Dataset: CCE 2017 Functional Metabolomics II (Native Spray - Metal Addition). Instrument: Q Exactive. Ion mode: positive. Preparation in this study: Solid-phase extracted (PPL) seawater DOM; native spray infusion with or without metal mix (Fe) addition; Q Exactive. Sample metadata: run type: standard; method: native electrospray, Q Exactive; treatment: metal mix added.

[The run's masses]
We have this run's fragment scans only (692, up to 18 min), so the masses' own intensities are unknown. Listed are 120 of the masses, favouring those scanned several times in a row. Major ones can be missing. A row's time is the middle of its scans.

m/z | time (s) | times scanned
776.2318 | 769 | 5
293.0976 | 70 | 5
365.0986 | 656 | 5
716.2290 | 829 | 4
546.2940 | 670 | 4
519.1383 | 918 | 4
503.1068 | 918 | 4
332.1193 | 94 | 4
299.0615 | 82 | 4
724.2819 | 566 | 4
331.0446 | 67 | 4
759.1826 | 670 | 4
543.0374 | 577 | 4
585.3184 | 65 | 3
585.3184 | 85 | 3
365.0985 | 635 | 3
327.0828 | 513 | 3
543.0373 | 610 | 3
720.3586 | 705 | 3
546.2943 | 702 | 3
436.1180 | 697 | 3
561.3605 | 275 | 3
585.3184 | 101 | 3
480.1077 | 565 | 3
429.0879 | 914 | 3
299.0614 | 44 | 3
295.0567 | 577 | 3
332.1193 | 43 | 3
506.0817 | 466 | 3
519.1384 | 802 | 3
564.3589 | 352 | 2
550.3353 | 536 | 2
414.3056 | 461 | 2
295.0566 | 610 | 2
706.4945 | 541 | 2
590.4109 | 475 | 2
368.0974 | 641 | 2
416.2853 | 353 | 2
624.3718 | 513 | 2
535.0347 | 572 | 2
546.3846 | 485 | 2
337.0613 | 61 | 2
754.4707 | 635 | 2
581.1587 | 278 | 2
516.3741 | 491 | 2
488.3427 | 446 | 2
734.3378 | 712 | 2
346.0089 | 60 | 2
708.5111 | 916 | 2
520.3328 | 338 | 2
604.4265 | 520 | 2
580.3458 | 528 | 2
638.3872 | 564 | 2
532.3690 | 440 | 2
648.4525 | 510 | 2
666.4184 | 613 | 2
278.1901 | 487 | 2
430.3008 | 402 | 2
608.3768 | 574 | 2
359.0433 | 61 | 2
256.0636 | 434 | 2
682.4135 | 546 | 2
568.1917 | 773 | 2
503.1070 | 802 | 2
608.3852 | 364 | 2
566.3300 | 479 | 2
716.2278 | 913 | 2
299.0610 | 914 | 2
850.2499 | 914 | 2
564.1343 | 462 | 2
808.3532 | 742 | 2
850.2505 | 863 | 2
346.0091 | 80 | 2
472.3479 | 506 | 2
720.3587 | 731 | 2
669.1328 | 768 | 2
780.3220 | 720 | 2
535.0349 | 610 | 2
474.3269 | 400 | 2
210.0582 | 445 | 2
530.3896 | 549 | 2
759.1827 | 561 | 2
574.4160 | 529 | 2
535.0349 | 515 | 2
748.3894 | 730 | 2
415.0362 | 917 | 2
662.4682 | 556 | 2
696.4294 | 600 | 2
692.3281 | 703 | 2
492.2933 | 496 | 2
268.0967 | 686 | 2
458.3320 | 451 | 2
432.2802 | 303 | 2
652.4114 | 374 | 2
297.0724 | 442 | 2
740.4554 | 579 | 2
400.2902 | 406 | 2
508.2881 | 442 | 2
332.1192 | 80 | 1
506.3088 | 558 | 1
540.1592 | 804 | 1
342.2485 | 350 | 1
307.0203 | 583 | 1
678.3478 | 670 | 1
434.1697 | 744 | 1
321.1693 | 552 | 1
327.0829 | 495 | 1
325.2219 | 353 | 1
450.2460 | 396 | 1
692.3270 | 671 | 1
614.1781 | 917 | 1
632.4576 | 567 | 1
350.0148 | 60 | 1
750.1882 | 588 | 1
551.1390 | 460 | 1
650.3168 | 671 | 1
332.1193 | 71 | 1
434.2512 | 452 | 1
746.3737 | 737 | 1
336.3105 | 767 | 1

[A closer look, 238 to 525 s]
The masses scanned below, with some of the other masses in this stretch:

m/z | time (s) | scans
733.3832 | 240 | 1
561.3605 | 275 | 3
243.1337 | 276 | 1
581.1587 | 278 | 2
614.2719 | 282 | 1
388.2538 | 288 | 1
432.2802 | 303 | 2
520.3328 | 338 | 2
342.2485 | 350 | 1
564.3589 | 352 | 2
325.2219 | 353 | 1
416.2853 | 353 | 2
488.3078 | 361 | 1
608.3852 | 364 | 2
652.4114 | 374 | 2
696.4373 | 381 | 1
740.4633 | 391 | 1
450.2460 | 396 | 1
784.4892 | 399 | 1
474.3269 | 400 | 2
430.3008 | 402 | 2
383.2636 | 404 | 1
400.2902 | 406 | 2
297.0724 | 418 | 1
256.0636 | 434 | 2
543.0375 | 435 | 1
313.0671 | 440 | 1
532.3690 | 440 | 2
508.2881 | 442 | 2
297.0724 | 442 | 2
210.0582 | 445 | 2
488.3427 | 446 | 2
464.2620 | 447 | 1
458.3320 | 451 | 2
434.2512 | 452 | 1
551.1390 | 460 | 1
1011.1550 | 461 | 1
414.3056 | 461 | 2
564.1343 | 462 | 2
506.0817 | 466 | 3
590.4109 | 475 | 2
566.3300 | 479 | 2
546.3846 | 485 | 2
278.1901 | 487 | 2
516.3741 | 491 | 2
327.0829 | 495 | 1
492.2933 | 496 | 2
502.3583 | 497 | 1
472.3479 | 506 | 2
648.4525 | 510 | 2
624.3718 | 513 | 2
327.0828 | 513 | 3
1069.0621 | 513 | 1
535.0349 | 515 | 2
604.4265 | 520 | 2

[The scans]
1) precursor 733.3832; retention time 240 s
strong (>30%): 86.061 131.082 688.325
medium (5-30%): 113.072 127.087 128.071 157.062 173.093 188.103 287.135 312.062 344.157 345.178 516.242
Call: Ion C29H53N10O12+, likely [M+H]+ of C29H52N10O12; structure open.
Peak formulas, by exact mass:
86.061 C4H8NO+
113.072 C5H9N2O+
127.087 C6H11N2O+
128.071 C6H10NO2+
131.082 C5H11N2O2+
157.062 C6H9N2O3+
173.093 C7H13N2O3+
188.103 C7H14N3O3+
312.062 C15H10N3O5+
516.242 C20H34N7O9+
688.325 C27H46N9O12+ (C2H7N lost)

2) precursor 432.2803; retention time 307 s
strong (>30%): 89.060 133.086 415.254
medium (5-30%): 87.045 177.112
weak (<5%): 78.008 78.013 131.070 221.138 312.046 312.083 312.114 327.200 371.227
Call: Likely Nonaethylene glycol, OCCOCCOCCOCCOCCOCCOCCOCCOCCO (C18H38O10, [M+NH4]+). Class: Organooxygen compounds.
Peak formulas, by exact mass:
87.045 C4H7O2+
89.060 C4H9O2+ from *CCOCCO
133.086 C6H13O3+ from *CCOCCOCCO
177.112 C8H17O4+ from *CCOCCOCCOCCO
415.254 C18H39O10+ (NH3 lost)
Possible structures for C18H38O10 [M+NH4]+ (probability):
Nonaethylene glycol, OCCOCCOCCOCCOCCOCCOCCOCCOCCO (0.88)
not listed (0.12)

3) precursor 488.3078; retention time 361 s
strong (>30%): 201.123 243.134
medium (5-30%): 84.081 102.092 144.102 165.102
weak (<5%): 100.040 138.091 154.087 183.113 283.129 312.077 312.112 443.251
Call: Ion C22H42N5O7+, likely [M+H]+ of C22H41N5O7; structure open. Class: Fatty Acyls.
Peak formulas, by exact mass:
84.081 C5H10N+
102.092 C5H12NO+
144.102 C7H14NO2+
165.102 C9H13N2O+
201.123 C9H17N2O3+
243.134 C11H19N2O4+
443.251 C20H35N4O7+ (C2H7N lost)
Possible structures for C22H41N5O7 [M+H]+ (probability):
CC(=O)N(O)CCCCCNC(=O)CCC(=O)N(O)CCCCCNC(=O)CCC(=O)N(C)C (in silico) (0.06)
CCNC(=O)CCC(=O)NCCCCCN(O)C(=O)CCC(=O)NCCCCCN(O)C(C)=O (in silico) (0.05)
not listed (0.89)

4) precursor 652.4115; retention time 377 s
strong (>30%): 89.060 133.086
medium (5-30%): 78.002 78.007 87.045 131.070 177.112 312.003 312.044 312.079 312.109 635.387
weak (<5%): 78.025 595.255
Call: Likely HO-PEG14-OH, OCCOCCOCCOCCOCCOCCOCCOCCOCCOCCOCCOCCOCCOCCO (C28H58O15, [M+NH4]+). Class: Organooxygen compounds.
Peak formulas, by exact mass:
87.045 C4H7O2+
89.060 C4H9O2+ from *CCOCCO
131.070 C6H11O3+
133.086 C6H13O3+ from *CCOCCOCCO
177.112 C8H17O4+ from *CCOCCOCCOCCO
312.109 C14H18NO7+
635.387 C28H59O15+ (NH3 lost)
Possible structures for C28H58O15 [M+NH4]+ (probability):
HO-PEG14-OH, OCCOCCOCCOCCOCCOCCOCCOCCOCCOCCOCCOCCOCCOCCO (0.83)
not listed (0.17)

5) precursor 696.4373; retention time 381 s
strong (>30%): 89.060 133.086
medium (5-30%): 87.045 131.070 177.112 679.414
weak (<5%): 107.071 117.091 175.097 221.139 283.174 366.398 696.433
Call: Likely HO-PEG15-OH, OCCOCCOCCOCCOCCOCCOCCOCCOCCOCCOCCOCCOCCOCCOCCO (C30H62O16, [M+NH4]+). Class: Organooxygen compounds.
Peak formulas, by exact mass:
87.045 C4H7O2+
89.060 C4H9O2+ from *CCOCCO
131.070 C6H11O3+
133.086 C6H13O3+ from *CCOCCOCCO
177.112 C8H17O4+ from *CCOCCOCCOCCO
679.414 C30H63O16+ (NH3 lost)
696.433 precursor
Possible structures for C30H62O16 [M+NH4]+ (probability):
HO-PEG15-OH, OCCOCCOCCOCCOCCOCCOCCOCCOCCOCCOCCOCCOCCOCCOCCO (0.89)
not listed (0.11)

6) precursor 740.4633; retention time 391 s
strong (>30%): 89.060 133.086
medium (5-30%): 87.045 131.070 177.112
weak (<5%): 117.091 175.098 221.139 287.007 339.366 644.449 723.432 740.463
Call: Likely HO-PEG16-OH, OCCOCCOCCOCCOCCOCCOCCOCCOCCOCCOCCOCCOCCOCCOCCOCCO (C32H66O17, [M+NH4]+). Class: Organooxygen compounds.
Peak formulas, by exact mass:
87.045 C4H7O2+
89.060 C4H9O2+ from *CCOCCO
131.070 C6H11O3+
133.086 C6H13O3+ from *CCOCCOCCO
177.112 C8H17O4+ from *CCOCCOCCOCCO
740.463 precursor
Possible structures for C32H66O17 [M+NH4]+ (probability):
HO-PEG16-OH, OCCOCCOCCOCCOCCOCCOCCOCCOCCOCCOCCOCCOCCOCCOCCOCCO (0.83)
not listed (0.17)

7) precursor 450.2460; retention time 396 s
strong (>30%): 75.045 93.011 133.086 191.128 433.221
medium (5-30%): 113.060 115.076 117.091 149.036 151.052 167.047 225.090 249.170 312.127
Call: Precursor loses NH3 to 433.221. Low-mass fragments fit 115.076 C6H11O2+, 75.045 C3H7O2+. No confident formula. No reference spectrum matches.

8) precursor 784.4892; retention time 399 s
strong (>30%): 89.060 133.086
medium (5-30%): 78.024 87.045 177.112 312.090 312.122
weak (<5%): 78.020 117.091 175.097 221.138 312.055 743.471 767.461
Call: Likely HO-PEG17-OH, OCCOCCOCCOCCOCCOCCOCCOCCOCCOCCOCCOCCOCCOCCOCCOCCOCCO (C34H70O18, [M+NH4]+). Class: Organooxygen compounds.
Peak formulas, by exact mass:
87.045 C4H7O2+
89.060 C4H9O2+ from *CCOCCO
133.086 C6H13O3+ from *CCOCCOCCO
175.097 C8H15O4+
177.112 C8H17O4+ from *CCOCCOCCOCCO
Possible structures for C34H70O18 [M+NH4]+ (probability):
HO-PEG17-OH, OCCOCCOCCOCCOCCOCCOCCOCCOCCOCCOCCOCCOCCOCCOCCOCCOCCO (0.86)
not listed (0.14)

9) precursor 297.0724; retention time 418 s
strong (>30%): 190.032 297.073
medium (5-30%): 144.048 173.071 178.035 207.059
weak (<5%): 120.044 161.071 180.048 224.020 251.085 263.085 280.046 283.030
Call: Likely OCC1CSC(C2CSC(c3ccccc3O)=N2)N1 (C13H16N2O2S2, [M+H]+).
Peak formulas, by exact mass:
144.048 C6H10NOS+
173.071 C10H9N2O+
178.035 C6H12NOS2+
190.032 C10H8NOS+
207.059 C10H11N2OS+ (C3H6OS lost)
297.073 precursor
Possible structures for C13H16N2O2S2 [M+H]+ (probability):
OCC1CSC(C2CSC(c3ccccc3O)=N2)N1 (0.78)
not listed (0.22)

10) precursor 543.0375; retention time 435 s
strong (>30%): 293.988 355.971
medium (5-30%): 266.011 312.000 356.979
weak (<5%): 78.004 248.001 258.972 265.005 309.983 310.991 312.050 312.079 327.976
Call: Likely inorganic or metal-containing ion.

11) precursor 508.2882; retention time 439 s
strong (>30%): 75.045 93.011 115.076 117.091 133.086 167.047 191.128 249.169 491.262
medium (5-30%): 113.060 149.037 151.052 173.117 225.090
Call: Precursor loses NH3 to 491.262. Low-mass fragments fit 117.091 C6H13O2+, 115.076 C6H11O2+, 113.060 C6H9O2+, 75.045 C3H7O2+. No confident formula. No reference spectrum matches.

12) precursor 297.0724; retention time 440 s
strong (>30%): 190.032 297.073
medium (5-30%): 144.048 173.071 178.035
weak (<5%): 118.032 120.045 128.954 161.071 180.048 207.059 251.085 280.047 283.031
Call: Likely OCC1CSC(C2CSC(c3ccccc3O)=N2)N1 (C13H16N2O2S2, [M+H]+). Class: Phenols.
Peak formulas, by exact mass:
144.048 C6H10NOS+
173.071 C10H9N2O+
178.035 C6H12NOS2+
190.032 C10H8NOS+
207.059 C10H11N2OS+ (C3H6OS lost)
297.073 precursor
Possible structures for C13H16N2O2S2 [M+H]+ (probability):
OCC1CSC(C2CSC(c3ccccc3O)=N2)N1 (0.78)
not listed (0.22)

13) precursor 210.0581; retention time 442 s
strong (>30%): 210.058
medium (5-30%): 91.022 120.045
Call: Tentatively Aerugine, OCC1CSC(c2ccccc2O)=N1 (C10H11NO2S, [M+H]+). Class: Phenols.
Peak formulas, by exact mass:
91.022 C3H7OS+
120.045 C7H6NO+ (C3H6OS lost)
210.058 precursor
Possible structures for C10H11NO2S [M+H]+ (probability):
Aerugine, OCC1CSC(c2ccccc2O)=N1 (0.61)
not listed (0.39)

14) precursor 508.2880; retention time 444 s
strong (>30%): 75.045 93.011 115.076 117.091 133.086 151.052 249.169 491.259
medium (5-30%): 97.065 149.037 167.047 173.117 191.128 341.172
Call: Low-mass fragments fit 117.091 C6H13O2+, 115.076 C6H11O2+, 97.065 C6H9O+, 75.045 C3H7O2+. No confident formula. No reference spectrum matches.

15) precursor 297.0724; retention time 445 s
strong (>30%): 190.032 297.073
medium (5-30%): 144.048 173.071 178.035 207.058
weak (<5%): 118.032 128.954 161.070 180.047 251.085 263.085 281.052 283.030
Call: Likely OCC1CSC(C2CSC(c3ccccc3O)=N2)N1 (C13H16N2O2S2, [M+H]+). Class: Phenols.
Peak formulas, by exact mass:
144.048 C6H10NOS+
173.071 C10H9N2O+
178.035 C6H12NOS2+
190.032 C10H8NOS+
297.073 precursor
Possible structures for C13H16N2O2S2 [M+H]+ (probability):
OCC1CSC(C2CSC(c3ccccc3O)=N2)N1 (0.78)
not listed (0.22)

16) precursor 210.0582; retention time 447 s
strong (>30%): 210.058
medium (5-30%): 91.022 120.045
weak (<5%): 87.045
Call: [M+H]+ of C10H11NO2S; a weak lead is Aerugine, OCC1CSC(c2ccccc2O)=N1 or something close to it.
Peak formulas, by exact mass:
87.045 C4H7O2+
91.022 C3H7OS+
120.045 C7H6NO+ (C3H6OS lost)
210.058 precursor
Possible structures for C10H11NO2S [M+H]+ (probability):
Aerugine, OCC1CSC(c2ccccc2O)=N1 (0.44)
not listed (0.56)

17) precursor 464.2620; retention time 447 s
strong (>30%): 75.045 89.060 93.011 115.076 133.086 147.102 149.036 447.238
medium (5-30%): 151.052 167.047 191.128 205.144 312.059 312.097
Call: Precursor loses NH3 to 447.238. Low-mass fragments fit 89.060 C4H9O2+, 75.045 C3H7O2+. Often a marker: 89.060 (polyethylene glycol unit); isomers are possible. Formula candidates: C23H39NNaO7+ 0.28. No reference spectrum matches.

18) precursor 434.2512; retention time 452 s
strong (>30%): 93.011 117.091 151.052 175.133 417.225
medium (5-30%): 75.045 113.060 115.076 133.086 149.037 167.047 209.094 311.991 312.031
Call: Precursor loses NH3 to 417.225. Low-mass fragments fit 115.076 C6H11O2+, 113.060 C6H9O2+, 75.045 C3H7O2+. No confident formula. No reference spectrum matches.

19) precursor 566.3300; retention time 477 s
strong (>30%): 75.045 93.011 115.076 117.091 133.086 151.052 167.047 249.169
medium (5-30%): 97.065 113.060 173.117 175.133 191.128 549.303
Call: Low-mass fragments fit 117.091 C6H13O2+, 115.076 C6H11O2+, 113.060 C6H9O2+, 97.065 C6H9O+, 75.045 C3H7O2+. No confident formula. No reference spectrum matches.

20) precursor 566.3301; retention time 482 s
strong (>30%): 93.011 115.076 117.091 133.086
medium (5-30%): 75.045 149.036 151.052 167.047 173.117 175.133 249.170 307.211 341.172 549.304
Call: Precursor loses NH3 to 549.304. Low-mass fragments fit 117.091 C6H13O2+, 115.076 C6H11O2+, 75.045 C3H7O2+. No confident formula. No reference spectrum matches.

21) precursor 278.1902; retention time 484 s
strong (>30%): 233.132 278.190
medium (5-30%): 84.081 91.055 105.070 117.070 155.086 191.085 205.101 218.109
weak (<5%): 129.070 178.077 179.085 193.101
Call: Amitriptyline, C20H23N, [M+H]+, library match (level 2). SMILES CN(C)CCC=C1c2ccccc2CCc2ccccc21.
Peak formulas, by exact mass:
84.081 C5H10N+
91.055 C7H7+ benzyl/tropylium
105.070 C8H9+
117.070 C9H9+
129.070 C10H9+
155.086 C12H11+
191.085 C15H11+ (C5H13N lost)
193.101 C15H13+ (C5H11N lost)
205.101 C16H13+ from *C=C1c2ccccc2CCc2ccccc21
218.109 C17H14+•
233.132 C18H17+ (C2H7N lost)
278.190 precursor

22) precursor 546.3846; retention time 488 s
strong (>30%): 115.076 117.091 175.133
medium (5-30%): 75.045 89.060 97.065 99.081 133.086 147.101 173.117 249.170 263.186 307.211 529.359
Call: Ion C25H56NO11+, likely [M+NH4]+ of C25H52O11; structure open.
Peak formulas, by exact mass:
75.045 C3H7O2+
89.060 C4H9O2+
97.065 C6H9O+
99.081 C6H11O+
115.076 C6H11O2+
117.091 C6H13O2+
133.086 C6H13O3+
147.101 C7H15O3+
173.117 C9H17O3+
175.133 C9H19O3+
249.170 C12H25O5+
263.186 C13H27O5+
529.359 C25H53O11+ (NH3 lost)

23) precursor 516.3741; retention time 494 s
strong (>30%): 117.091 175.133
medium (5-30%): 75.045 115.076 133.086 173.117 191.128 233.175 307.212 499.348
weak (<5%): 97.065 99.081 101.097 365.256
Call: Ion C24H54NO10+, likely [M+NH4]+ of C24H50O10; structure open.
Peak formulas, by exact mass:
75.045 C3H7O2+
97.065 C6H9O+
99.081 C6H11O+
101.097 C6H13O+
115.076 C6H11O2+
117.091 C6H13O2+
133.086 C6H13O3+
173.117 C9H17O3+
175.133 C9H19O3+
191.128 C9H19O4+
233.175 C12H25O4+
499.348 C24H51O10+ (NH3 lost)

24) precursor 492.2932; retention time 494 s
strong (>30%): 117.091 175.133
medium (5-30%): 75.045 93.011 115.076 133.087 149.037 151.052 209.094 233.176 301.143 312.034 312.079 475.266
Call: Low-mass fragments fit 133.087 C6H13O3+, 115.076 C6H11O2+, 75.045 C3H7O2+. No confident formula. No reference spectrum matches.

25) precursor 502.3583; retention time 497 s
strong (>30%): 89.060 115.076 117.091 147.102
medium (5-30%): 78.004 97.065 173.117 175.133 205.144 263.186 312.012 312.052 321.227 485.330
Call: Ion C23H52NO10+, likely [M+NH4]+ of C23H48O10; structure open. Class: Organooxygen compounds.
Peak formulas, by exact mass:
89.060 C4H9O2+
97.065 C6H9O+
115.076 C6H11O2+
117.091 C6H13O2+
147.102 C7H15O3+
173.117 C9H17O3+
175.133 C9H19O3+
205.144 C10H21O4+
263.186 C13H27O5+

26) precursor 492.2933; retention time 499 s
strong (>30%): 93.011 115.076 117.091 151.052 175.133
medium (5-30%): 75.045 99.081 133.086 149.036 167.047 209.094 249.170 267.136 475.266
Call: Low-mass fragments fit 117.091 C6H13O2+, 115.076 C6H11O2+, 99.081 C6H11O+, 75.045 C3H7O2+. No confident formula. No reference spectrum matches.

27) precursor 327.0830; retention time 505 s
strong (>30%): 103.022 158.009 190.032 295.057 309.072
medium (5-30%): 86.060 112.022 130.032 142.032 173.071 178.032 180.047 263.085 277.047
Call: Ion C14H19N2O3S2+, likely [M+H]+ of C14H18N2O3S2; structure open.
Peak formulas, by exact mass:
86.060 C4H8NO+
103.022 C4H7OS+
112.022 C5H6NS+
130.032 C5H8NOS+
142.032 C6H8NOS+
158.009 C6H8NS2+
173.071 C10H9N2O+
178.032 C9H8NOS+
180.047 C9H10NOS+
190.032 C10H8NOS+
263.085 C13H15N2O2S+ (CH4OS lost)
277.047 C13H13N2OS2+
295.057 C13H15N2O2S2+ (CH4O lost)
309.072 C14H17N2O2S2+ (H2O lost)
Possible structures for C14H18N2O3S2 [M+H]+ (probability):
COC(O)C1CSC(C2CSC(c3ccccc3O)=N2)N1 (in silico) (0.20)
not listed (0.80)

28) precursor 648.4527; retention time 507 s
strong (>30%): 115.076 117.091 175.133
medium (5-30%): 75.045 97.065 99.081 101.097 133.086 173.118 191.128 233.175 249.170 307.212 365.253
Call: Ion C30H66NO13+, likely [M+NH4]+ of C30H62O13; structure open. Class: Glycerolipids.
Peak formulas, by exact mass:
75.045 C3H7O2+
97.065 C6H9O+
99.081 C6H11O+
101.097 C6H13O+
115.076 C6H11O2+
117.091 C6H13O2+
133.086 C6H13O3+
173.118 C9H17O3+
175.133 C9H19O3+
191.128 C9H19O4+
233.175 C12H25O4+
249.170 C12H25O5+
307.212 C15H31O6+

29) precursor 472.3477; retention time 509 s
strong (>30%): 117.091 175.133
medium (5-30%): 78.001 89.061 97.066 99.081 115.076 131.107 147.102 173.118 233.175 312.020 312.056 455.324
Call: Ion C22H50NO9+, likely [M+NH4]+ of C22H46O9; structure open. Class: Organooxygen compounds.
Peak formulas, by exact mass:
89.061 C4H9O2+
97.066 C6H9O+
99.081 C6H11O+
115.076 C6H11O2+
117.091 C6H13O2+
131.107 C7H15O2+
147.102 C7H15O3+
173.118 C9H17O3+
175.133 C9H19O3+
233.175 C12H25O4+
455.324 C22H47O9+ (NH3 lost)
Possible structures for C22H46O9 [M+NH4]+ (probability):
CC(CO)OCC(C)OCC(C)OCC(C)OCC(C)OCC(C)OCCOCCO (in silico) (0.09)
COCC(O)COC(C)COC(C)COC(C)COC(C)COC(C)COC(C)CO (0.04)
not listed (0.87)

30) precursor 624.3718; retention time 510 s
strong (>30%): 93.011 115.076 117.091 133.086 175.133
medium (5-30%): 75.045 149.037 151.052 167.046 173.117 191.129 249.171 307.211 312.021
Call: Low-mass fragments fit 117.091 C6H13O2+, 75.045 C3H7O2+. Formula candidates: C31H55NNaO10+ 0.13. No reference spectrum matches.

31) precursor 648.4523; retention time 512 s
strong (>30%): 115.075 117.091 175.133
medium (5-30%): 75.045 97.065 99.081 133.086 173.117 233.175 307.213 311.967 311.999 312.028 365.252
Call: Ion C30H66NO13+, likely [M+NH4]+ of C30H62O13; structure open.
Peak formulas, by exact mass:
75.045 C3H7O2+
97.065 C6H9O+
99.081 C6H11O+
115.075 C6H11O2+
117.091 C6H13O2+
133.086 C6H13O3+
173.117 C9H17O3+
175.133 C9H19O3+
233.175 C12H25O4+
307.213 C15H31O6+

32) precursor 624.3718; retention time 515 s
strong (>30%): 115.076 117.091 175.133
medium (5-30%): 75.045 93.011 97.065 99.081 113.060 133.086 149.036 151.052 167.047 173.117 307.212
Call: Low-mass fragments fit 117.091 C6H13O2+, 115.076 C6H11O2+, 113.060 C6H9O2+, 99.081 C6H11O+, 97.065 C6H9O+, 75.045 C3H7O2+. No confident formula. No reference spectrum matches.

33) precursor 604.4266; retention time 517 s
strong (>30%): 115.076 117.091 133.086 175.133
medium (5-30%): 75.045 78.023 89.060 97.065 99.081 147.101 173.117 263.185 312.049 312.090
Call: Ion C28H62NO12+, likely [M+NH4]+ of C28H58O12; structure open.
Peak formulas, by exact mass:
75.045 C3H7O2+
89.060 C4H9O2+
97.065 C6H9O+
99.081 C6H11O+
115.076 C6H11O2+
117.091 C6H13O2+
133.086 C6H13O3+
147.101 C7H15O3+
173.117 C9H17O3+
175.133 C9H19O3+
263.185 C13H27O5+

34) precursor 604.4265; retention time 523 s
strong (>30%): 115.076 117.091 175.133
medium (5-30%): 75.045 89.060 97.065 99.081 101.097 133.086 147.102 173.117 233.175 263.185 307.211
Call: Ion C28H62NO12+, likely [M+NH4]+ of C28H58O12; structure open.
Peak formulas, by exact mass:
75.045 C3H7O2+
89.060 C4H9O2+
97.065 C6H9O+
99.081 C6H11O+
101.097 C6H13O+
115.076 C6H11O2+
117.091 C6H13O2+
133.086 C6H13O3+
147.102 C7H15O3+
173.117 C9H17O3+
175.133 C9H19O3+
233.175 C12H25O4+
263.185 C13H27O5+
307.211 C15H31O6+

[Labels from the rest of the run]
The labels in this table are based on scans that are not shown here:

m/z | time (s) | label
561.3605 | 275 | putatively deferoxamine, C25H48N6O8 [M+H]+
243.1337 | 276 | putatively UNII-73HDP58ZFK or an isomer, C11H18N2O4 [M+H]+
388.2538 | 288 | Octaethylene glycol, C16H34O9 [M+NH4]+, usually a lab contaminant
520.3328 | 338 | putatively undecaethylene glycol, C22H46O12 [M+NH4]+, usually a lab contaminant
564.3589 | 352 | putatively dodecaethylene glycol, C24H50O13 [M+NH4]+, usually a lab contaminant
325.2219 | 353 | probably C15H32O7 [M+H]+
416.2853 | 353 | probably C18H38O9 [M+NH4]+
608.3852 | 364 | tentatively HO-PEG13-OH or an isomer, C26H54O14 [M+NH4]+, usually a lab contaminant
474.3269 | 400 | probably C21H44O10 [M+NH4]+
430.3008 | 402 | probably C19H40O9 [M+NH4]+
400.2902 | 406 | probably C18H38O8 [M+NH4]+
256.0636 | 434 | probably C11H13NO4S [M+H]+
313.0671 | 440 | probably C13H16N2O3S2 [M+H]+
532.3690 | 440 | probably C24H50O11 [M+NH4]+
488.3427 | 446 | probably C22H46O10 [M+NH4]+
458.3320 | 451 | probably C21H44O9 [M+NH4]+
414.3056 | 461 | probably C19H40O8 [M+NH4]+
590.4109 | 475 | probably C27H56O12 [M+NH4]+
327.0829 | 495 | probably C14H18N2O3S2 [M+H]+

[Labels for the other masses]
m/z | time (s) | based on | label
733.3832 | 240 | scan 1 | probably C29H52N10O12 [M+H]+
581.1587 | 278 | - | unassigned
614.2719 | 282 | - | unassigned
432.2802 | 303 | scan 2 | likely Nonaethylene glycol, C18H38O10 [M+NH4]+, usually a lab contaminant
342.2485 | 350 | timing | probably [M+NH4]+ of the molecule that gives 325.2219 (C15H32O7)
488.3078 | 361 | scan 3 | probably C22H41N5O7 [M+H]+
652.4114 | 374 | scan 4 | likely HO-PEG14-OH, C28H58O15 [M+NH4]+, usually a lab contaminant
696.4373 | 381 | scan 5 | likely HO-PEG15-OH, C30H62O16 [M+NH4]+, usually a lab contaminant
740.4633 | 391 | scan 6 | likely HO-PEG16-OH, C32H66O17 [M+NH4]+, usually a lab contaminant
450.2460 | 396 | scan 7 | unassigned
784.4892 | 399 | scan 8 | likely HO-PEG17-OH, C34H70O18 [M+NH4]+, usually a lab contaminant
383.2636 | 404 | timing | probably [M+H]+ of the molecule that gives 400.2902 (C18H38O8)
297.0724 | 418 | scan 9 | likely OCC1CSC(C2CSC(c3ccccc3O)=N2)N1, C13H16N2O2S2 [M+H]+
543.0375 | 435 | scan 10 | probably an inorganic or metal-containing ion
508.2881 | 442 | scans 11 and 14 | unassigned
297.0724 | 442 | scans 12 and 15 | likely OCC1CSC(C2CSC(c3ccccc3O)=N2)N1, C13H16N2O2S2 [M+H]+
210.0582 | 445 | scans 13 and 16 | tentatively Aerugine, C10H11NO2S [M+H]+
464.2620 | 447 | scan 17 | unassigned
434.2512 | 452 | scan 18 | unassigned
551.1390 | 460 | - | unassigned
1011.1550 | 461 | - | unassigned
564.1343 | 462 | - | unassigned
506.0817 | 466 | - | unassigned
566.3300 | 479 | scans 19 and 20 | unassigned
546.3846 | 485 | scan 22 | probably C25H52O11 [M+NH4]+
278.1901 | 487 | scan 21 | putatively Amitriptyline, C20H23N [M+H]+
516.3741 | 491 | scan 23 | probably C24H50O10 [M+NH4]+
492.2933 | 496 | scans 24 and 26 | unassigned
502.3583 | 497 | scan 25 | probably C23H48O10 [M+NH4]+
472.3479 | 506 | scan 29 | probably C22H46O9 [M+NH4]+
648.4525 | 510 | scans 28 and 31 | probably C30H62O13 [M+NH4]+
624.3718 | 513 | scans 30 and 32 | unassigned
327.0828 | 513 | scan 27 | probably C14H18N2O3S2 [M+H]+
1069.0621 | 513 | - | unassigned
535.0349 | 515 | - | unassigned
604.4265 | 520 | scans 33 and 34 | probably C28H58O12 [M+NH4]+

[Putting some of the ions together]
- At 353 s, 2 masses probably come from one molecule, C15H32O7: 325.2219 [M+H]+ and 342.2485 [M+NH4]+.
- At 406 s, 2 masses probably come from one molecule, C18H38O8: 400.2902 [M+NH4]+ and 383.2636 [M+H]+.